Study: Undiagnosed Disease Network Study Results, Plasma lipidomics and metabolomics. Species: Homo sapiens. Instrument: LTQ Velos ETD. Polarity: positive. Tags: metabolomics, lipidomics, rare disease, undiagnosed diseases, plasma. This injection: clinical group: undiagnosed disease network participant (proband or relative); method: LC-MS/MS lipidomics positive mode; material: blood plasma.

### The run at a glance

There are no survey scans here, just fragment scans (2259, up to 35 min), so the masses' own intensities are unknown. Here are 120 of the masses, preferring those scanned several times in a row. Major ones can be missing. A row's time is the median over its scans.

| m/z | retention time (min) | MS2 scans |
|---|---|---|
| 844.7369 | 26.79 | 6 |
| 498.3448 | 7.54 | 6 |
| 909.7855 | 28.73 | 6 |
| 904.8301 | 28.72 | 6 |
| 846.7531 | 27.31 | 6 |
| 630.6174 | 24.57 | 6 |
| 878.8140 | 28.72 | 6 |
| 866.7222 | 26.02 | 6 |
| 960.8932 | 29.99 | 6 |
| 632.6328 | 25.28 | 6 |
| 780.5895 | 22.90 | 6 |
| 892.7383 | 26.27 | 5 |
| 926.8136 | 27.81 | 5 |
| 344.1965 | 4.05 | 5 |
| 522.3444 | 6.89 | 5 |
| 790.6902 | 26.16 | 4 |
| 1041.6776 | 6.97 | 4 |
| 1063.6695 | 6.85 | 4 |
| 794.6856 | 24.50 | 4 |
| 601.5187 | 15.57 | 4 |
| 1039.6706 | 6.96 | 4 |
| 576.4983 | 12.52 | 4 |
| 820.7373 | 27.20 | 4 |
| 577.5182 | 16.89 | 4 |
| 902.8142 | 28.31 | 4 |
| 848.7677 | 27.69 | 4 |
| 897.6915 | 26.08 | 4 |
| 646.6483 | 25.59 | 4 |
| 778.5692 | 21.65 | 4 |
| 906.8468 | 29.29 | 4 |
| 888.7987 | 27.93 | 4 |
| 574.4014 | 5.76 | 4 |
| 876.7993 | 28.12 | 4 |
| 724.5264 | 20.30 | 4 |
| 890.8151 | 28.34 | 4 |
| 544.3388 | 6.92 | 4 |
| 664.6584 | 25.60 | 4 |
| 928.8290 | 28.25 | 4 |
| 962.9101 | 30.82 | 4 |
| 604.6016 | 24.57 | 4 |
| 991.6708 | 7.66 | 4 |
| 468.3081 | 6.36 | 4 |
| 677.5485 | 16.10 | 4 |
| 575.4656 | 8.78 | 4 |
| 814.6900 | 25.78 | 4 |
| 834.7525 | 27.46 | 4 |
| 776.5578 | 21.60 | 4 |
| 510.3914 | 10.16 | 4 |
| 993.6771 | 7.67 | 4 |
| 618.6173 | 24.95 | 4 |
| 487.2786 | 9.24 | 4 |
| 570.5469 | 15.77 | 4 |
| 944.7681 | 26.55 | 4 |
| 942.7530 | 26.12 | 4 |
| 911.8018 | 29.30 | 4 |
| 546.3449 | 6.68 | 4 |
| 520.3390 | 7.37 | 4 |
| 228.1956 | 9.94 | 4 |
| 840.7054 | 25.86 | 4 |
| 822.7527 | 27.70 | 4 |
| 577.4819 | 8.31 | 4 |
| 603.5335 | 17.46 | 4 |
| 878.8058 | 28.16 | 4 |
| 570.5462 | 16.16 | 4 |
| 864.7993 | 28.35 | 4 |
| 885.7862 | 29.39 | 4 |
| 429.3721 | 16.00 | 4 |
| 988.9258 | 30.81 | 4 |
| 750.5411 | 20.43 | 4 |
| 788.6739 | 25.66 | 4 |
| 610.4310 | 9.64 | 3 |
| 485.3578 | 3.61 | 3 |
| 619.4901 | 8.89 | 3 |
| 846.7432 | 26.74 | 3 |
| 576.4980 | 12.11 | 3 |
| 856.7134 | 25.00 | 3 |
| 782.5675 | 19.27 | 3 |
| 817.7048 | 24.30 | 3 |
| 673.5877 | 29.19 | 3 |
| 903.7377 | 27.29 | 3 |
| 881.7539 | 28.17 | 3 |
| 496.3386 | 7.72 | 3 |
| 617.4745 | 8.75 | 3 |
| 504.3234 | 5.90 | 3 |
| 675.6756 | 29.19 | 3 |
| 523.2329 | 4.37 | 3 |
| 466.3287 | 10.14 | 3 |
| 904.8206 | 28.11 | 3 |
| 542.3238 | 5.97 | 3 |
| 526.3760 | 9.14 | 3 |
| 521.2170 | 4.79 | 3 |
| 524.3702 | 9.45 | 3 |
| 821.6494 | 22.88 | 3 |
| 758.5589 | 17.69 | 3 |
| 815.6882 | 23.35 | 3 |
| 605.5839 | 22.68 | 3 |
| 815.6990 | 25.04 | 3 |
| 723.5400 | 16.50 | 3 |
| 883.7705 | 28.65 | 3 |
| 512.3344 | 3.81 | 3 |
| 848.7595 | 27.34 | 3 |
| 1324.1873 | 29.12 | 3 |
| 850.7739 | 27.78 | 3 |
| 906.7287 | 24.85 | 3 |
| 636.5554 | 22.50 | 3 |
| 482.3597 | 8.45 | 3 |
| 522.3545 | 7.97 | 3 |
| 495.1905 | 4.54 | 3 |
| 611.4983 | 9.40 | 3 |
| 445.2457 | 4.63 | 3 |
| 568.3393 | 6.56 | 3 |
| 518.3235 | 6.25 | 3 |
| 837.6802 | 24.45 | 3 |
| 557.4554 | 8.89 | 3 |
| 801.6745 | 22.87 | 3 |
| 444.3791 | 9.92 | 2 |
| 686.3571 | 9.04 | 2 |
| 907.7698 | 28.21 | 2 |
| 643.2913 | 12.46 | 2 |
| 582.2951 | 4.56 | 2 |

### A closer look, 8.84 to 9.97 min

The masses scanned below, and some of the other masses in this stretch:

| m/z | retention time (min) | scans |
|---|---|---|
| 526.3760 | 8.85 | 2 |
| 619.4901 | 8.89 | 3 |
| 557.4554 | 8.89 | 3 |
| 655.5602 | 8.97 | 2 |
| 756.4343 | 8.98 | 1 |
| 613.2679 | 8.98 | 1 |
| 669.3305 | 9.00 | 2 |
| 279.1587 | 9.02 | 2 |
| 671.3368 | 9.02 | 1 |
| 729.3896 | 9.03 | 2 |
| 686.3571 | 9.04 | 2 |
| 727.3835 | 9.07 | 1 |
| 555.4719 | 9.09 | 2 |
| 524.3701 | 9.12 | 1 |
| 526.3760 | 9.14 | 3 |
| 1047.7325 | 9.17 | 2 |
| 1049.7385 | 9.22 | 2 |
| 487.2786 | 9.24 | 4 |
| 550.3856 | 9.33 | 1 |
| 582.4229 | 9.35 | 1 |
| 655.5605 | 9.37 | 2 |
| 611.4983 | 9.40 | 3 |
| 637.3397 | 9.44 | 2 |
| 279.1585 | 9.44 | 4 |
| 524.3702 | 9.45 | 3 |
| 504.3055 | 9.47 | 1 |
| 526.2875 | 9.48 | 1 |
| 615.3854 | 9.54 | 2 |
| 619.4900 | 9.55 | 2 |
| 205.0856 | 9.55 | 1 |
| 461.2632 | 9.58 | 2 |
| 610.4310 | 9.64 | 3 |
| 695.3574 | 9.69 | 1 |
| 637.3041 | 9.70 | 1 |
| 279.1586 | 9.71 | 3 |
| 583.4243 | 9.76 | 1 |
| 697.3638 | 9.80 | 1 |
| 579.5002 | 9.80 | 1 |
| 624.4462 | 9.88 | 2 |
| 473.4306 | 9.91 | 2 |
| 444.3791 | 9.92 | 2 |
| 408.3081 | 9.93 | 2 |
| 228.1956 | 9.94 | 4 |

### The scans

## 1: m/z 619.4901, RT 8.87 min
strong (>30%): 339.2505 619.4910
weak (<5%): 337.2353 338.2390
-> Fragments: 339.2505 C18H36NaO4+, 337.2353 C18H34NaO4+. Ion formula probably C36H68NaO6+. (p = 0.61)

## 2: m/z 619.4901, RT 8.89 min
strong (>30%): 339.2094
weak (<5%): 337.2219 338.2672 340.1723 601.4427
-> Ion formula probably C36H68NaO6+. A better scan would help confirm this.

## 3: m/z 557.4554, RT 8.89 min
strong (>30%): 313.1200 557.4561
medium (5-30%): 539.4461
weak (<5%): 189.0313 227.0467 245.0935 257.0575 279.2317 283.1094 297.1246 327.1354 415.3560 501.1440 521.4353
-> Losses from the precursor: H2O to 539.4461. Composition C36H61O4+; not identified further. This ion alone may not settle the call.

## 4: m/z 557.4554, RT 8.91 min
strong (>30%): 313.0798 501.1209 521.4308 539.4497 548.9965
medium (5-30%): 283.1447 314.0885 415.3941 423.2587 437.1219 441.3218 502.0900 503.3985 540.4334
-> Ion formula probably C36H61O4+.

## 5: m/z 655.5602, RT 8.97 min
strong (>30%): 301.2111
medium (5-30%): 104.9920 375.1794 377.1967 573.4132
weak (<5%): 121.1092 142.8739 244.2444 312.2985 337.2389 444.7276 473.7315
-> Ion formula probably C38H75N2O6+. A better scan would help confirm this. (p = 0.78)

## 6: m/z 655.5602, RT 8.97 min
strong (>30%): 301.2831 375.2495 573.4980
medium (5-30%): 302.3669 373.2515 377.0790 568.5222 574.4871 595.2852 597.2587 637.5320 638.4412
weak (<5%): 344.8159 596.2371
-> Ion formula probably C38H75N2O6+. A better scan would help confirm this.

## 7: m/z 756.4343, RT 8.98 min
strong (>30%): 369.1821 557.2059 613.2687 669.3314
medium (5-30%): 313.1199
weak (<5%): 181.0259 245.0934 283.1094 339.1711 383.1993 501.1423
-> Candidate ion formulas, none certain: C33H67NNaO16+ 0.17.

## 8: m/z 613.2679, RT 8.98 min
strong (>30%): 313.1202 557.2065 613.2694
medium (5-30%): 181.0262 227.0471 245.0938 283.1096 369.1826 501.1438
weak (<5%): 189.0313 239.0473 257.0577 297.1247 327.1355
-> Losses from the precursor: C4H8 to 557.2065. Candidate ion formulas, none certain: C30H47O9P2+ 0.24.

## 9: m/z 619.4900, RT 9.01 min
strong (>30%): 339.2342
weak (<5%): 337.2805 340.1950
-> Ion formula probably C36H68NaO6+. A better scan would help confirm this.

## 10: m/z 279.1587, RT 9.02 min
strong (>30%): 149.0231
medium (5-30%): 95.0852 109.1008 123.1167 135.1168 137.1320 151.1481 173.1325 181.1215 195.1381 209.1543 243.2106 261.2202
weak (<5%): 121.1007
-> Ion C16H23O4+, likely [M+H]+ of C16H22O4; structure open. (p = 0.99) Likely class: Benzene and substituted derivatives.

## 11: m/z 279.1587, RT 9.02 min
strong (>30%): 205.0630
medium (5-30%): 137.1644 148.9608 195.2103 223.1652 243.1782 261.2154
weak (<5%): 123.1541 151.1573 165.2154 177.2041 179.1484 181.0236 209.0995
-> Composition C16H23O4+; not identified further. A better scan would help confirm this. Much of the strong signal is not assigned to this ion.

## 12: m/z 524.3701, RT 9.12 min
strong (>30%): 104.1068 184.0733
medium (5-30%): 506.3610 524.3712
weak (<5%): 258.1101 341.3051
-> Peaks explained: 506.3610 C26H53NO6P+, 184.0733 C5H15NO4P+, 104.1068 C5H14NO+. Level 3: LPC 18:0 | C26H54NO7P | [M+H]+. Branching and the place of the chain on the backbone are not determined.

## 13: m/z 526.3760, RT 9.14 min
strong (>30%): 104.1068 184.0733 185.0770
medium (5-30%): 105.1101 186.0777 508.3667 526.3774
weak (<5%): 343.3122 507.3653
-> Losses from the precursor: H2O to 508.3667. Composition C26H55NO7P+; not identified further. The selected precursor is its M+2 isotope peak. (p = 0.92)

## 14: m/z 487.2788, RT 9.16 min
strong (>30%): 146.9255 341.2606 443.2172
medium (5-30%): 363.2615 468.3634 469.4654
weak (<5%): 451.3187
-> Ion C23H45NaO7P+, likely [M+Na]+ of C23H45O7P; structure open. A better scan would help confirm this. (p = 0.84).
Structure candidates for C23H45O7P [M+Na]+, most likely first:
  15% CCCCCCCCCCCCCCCCCC(=O)OCC(O)COP1(=O)OCCO1 (in silico)
  85% something else

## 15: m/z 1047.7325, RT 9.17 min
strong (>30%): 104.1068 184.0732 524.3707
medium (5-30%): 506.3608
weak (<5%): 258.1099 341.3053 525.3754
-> Appears at about the same time as scan 12, and together they fit one molecule, C26H54NO7P, as [M+H]+ there and [2M+H]+ here. That would make the ion C52H109N2O14P2+.

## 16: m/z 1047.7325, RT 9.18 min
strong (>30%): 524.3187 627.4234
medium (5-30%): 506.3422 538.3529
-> Elutes with scan 12, and the two masses fit one molecule, C26H54NO7P, as [M+H]+ there and [2M+H]+ here. That would make the ion C52H109N2O14P2+.

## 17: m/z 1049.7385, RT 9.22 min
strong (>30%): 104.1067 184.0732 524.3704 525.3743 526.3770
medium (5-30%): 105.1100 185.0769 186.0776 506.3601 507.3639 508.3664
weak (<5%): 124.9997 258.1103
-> Composition C52H109N2O14P2+; not identified further. The selected precursor is its M+2 isotope peak. (p = 0.95)

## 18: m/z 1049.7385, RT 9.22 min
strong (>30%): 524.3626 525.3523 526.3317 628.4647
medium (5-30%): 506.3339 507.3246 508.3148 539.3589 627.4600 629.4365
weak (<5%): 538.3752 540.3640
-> Composition C52H109N2O14P2+; not identified further. The selected precursor is its M+2 isotope peak.

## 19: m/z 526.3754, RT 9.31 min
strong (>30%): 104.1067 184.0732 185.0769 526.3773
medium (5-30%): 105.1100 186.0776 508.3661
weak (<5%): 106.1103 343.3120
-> Losses from the precursor: H2O to 508.3661. Ion formula probably C26H55NO7P+. The selected precursor is its M+2 isotope peak. (p = 0.81)

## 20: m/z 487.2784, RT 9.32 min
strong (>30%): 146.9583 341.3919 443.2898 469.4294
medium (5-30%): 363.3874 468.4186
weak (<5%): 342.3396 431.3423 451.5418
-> Losses from the precursor: CO2 to 443.2898. Ion formula probably C23H45NaO7P+. A better scan would help confirm this.

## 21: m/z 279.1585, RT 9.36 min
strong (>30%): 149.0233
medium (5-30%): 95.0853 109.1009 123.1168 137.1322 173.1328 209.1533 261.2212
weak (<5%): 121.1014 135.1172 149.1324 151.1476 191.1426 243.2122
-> Fragment formulas: 209.1533 C13H21O2+, 149.0233 C8H5O3+, 137.1322 C10H17+, 123.1168 C9H15+, 109.1009 C8H13+, 95.0853 C7H11+. Ion C16H23O4+, likely [M+H]+ of C16H22O4; structure open. (p = 0.99)

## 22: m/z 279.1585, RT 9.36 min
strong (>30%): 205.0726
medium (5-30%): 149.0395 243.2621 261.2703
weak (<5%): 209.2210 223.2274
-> Composition C16H23O4+; not identified further. A better scan would help confirm this. Much of the strong signal is not assigned to this ion.

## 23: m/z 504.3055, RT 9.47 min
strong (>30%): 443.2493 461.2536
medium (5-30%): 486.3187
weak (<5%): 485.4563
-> Composition C23H48NNaO7P+; not identified further. A better scan would help confirm this.

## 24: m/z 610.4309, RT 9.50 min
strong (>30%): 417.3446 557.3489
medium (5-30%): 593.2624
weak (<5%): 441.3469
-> Composition C34H60NO8+; not identified further. A better scan would help confirm this. (p = 0.98)

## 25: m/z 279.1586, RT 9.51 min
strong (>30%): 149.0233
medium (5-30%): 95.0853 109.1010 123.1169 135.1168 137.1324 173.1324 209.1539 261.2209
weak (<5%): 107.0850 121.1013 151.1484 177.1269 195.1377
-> Fragments: 209.1539 C13H21O2+, 149.0233 C8H5O3+, 137.1324 C10H17+, 123.1169 C9H15+, 109.1010 C8H13+, 95.0853 C7H11+. Ion C16H23O4+, likely [M+H]+ of C16H22O4; structure open. (p = 0.99)

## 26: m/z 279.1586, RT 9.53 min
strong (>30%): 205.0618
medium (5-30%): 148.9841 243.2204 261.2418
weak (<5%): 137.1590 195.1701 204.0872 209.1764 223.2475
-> Composition C16H23O4+; not identified further. A better scan would help confirm this. Much of the strong signal is not assigned to this ion.

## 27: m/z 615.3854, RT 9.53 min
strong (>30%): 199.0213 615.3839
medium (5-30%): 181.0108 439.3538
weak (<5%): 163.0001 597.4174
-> Peaks explained: 199.0213 C6H8NaO6+, 181.0108 C6H6NaO5+. Ion formula probably C34H56NaO8+. (p = 0.69)

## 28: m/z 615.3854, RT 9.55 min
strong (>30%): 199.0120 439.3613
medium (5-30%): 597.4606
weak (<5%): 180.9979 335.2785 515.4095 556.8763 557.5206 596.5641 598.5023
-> Composition C34H56NaO8+; not identified further. This ion alone may not settle the call.

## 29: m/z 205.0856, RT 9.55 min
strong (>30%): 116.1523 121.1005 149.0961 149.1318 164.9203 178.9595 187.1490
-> Ion formula probably C12H13O3+. A better scan would help confirm this.

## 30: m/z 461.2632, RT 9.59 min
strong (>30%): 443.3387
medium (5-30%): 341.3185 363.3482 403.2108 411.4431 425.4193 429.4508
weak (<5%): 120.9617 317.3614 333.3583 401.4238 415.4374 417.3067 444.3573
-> Composition C21H43NaO7P+; not identified further. A better scan would help confirm this. Much of the strong signal is not assigned to this ion.

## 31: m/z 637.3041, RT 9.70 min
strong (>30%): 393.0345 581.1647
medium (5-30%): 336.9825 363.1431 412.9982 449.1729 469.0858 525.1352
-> Ion formula probably C33H51O8P2+. A better scan would help confirm this.

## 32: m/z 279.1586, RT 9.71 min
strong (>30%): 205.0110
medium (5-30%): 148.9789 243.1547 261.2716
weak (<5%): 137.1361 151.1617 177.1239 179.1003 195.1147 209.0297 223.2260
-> Composition C16H23O4+; not identified further. A better scan would help confirm this. Much of the strong signal is not assigned to this ion.

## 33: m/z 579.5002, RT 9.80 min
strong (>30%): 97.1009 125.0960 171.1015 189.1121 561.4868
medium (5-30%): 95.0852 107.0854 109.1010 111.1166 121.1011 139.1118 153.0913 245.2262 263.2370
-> By mass alone: 171.1015 C9H15O3+, 139.1118 C9H15O+, 125.0960 C8H13O+, 109.1010 C8H13+, 97.1009 C7H13+.

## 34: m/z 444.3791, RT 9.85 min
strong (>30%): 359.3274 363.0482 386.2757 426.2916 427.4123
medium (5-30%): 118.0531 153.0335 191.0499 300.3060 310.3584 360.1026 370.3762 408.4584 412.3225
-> Likely siloxane background ion. A better scan would help confirm this. (p = 0.93)

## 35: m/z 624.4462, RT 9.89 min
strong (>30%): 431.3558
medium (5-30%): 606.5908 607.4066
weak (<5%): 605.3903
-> Ion formula probably C35H62NO8+. A better scan would help confirm this.

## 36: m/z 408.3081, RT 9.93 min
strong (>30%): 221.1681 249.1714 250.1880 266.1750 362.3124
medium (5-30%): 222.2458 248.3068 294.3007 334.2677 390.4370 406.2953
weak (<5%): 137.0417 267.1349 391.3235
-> Ion formula probably C24H42NO4+. A better scan would help confirm this. Much of the strong signal is not assigned to this ion.

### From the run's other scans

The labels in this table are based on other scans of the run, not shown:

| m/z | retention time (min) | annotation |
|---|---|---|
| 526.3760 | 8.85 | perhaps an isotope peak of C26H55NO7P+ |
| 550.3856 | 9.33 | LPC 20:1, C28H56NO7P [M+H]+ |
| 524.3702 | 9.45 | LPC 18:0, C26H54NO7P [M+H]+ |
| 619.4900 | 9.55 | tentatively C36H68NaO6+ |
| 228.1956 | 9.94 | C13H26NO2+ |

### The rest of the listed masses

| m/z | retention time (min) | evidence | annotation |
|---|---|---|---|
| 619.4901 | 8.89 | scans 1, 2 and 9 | tentatively C36H68NaO6+ |
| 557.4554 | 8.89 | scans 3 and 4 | probably C36H61O4+ |
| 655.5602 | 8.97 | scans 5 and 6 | tentatively C38H75N2O6+ |
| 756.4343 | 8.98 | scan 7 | no label |
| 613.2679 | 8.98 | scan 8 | no label |
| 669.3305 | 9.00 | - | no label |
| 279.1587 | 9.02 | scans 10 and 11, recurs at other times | probably C16H22O4 [M+H]+ (perhaps background, or a peak's tail) |
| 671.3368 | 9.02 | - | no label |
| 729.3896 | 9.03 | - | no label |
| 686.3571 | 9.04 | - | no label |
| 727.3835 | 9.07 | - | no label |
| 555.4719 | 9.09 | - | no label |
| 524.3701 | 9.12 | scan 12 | LPC 18:0, C26H54NO7P [M+H]+ |
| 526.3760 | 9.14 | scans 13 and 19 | perhaps an isotope peak of C26H55NO7P+ |
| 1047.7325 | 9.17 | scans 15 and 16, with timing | probably [2M+H]+ of the molecule that gives 524.3701 (LPC 18:0) |
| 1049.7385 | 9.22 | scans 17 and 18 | perhaps an isotope peak of C52H109N2O14P2+ |
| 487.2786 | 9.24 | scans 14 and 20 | probably C23H45O7P [M+Na]+ |
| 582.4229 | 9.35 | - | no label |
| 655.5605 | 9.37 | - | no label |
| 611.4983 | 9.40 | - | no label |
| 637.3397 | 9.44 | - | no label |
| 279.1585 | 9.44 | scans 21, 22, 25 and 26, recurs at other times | probably C16H22O4 [M+H]+ (perhaps background, or a peak's tail) |
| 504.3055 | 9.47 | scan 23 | probably C23H48NNaO7P+ |
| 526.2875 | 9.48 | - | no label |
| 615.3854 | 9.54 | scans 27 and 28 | tentatively C34H56NaO8+ |
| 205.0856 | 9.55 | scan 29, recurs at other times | tentatively C12H13O3+ (perhaps background, or a peak's tail) |
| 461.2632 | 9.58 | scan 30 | probably C21H43NaO7P+ (the spectrum may be mixed) |
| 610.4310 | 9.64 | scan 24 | probably C34H60NO8+ |
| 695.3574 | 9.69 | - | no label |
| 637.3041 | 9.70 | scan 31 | tentatively C33H51O8P2+ |
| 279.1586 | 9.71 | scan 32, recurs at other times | probably C16H23O4+ (the spectrum may be mixed) (perhaps background, or a peak's tail) |
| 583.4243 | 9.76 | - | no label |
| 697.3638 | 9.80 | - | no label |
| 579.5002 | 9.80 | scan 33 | no label |
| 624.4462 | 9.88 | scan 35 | tentatively C35H62NO8+ |
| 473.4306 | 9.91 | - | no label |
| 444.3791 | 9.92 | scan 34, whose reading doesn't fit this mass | no label |
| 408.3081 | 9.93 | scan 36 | tentatively C24H42NO4+ (the spectrum may be mixed) |

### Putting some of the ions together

- At 9.12 min, 2 masses probably come from one molecule, LPC 18:0 (C26H54NO7P): 524.3701 [M+H]+ and 1047.7325 [2M+H]+.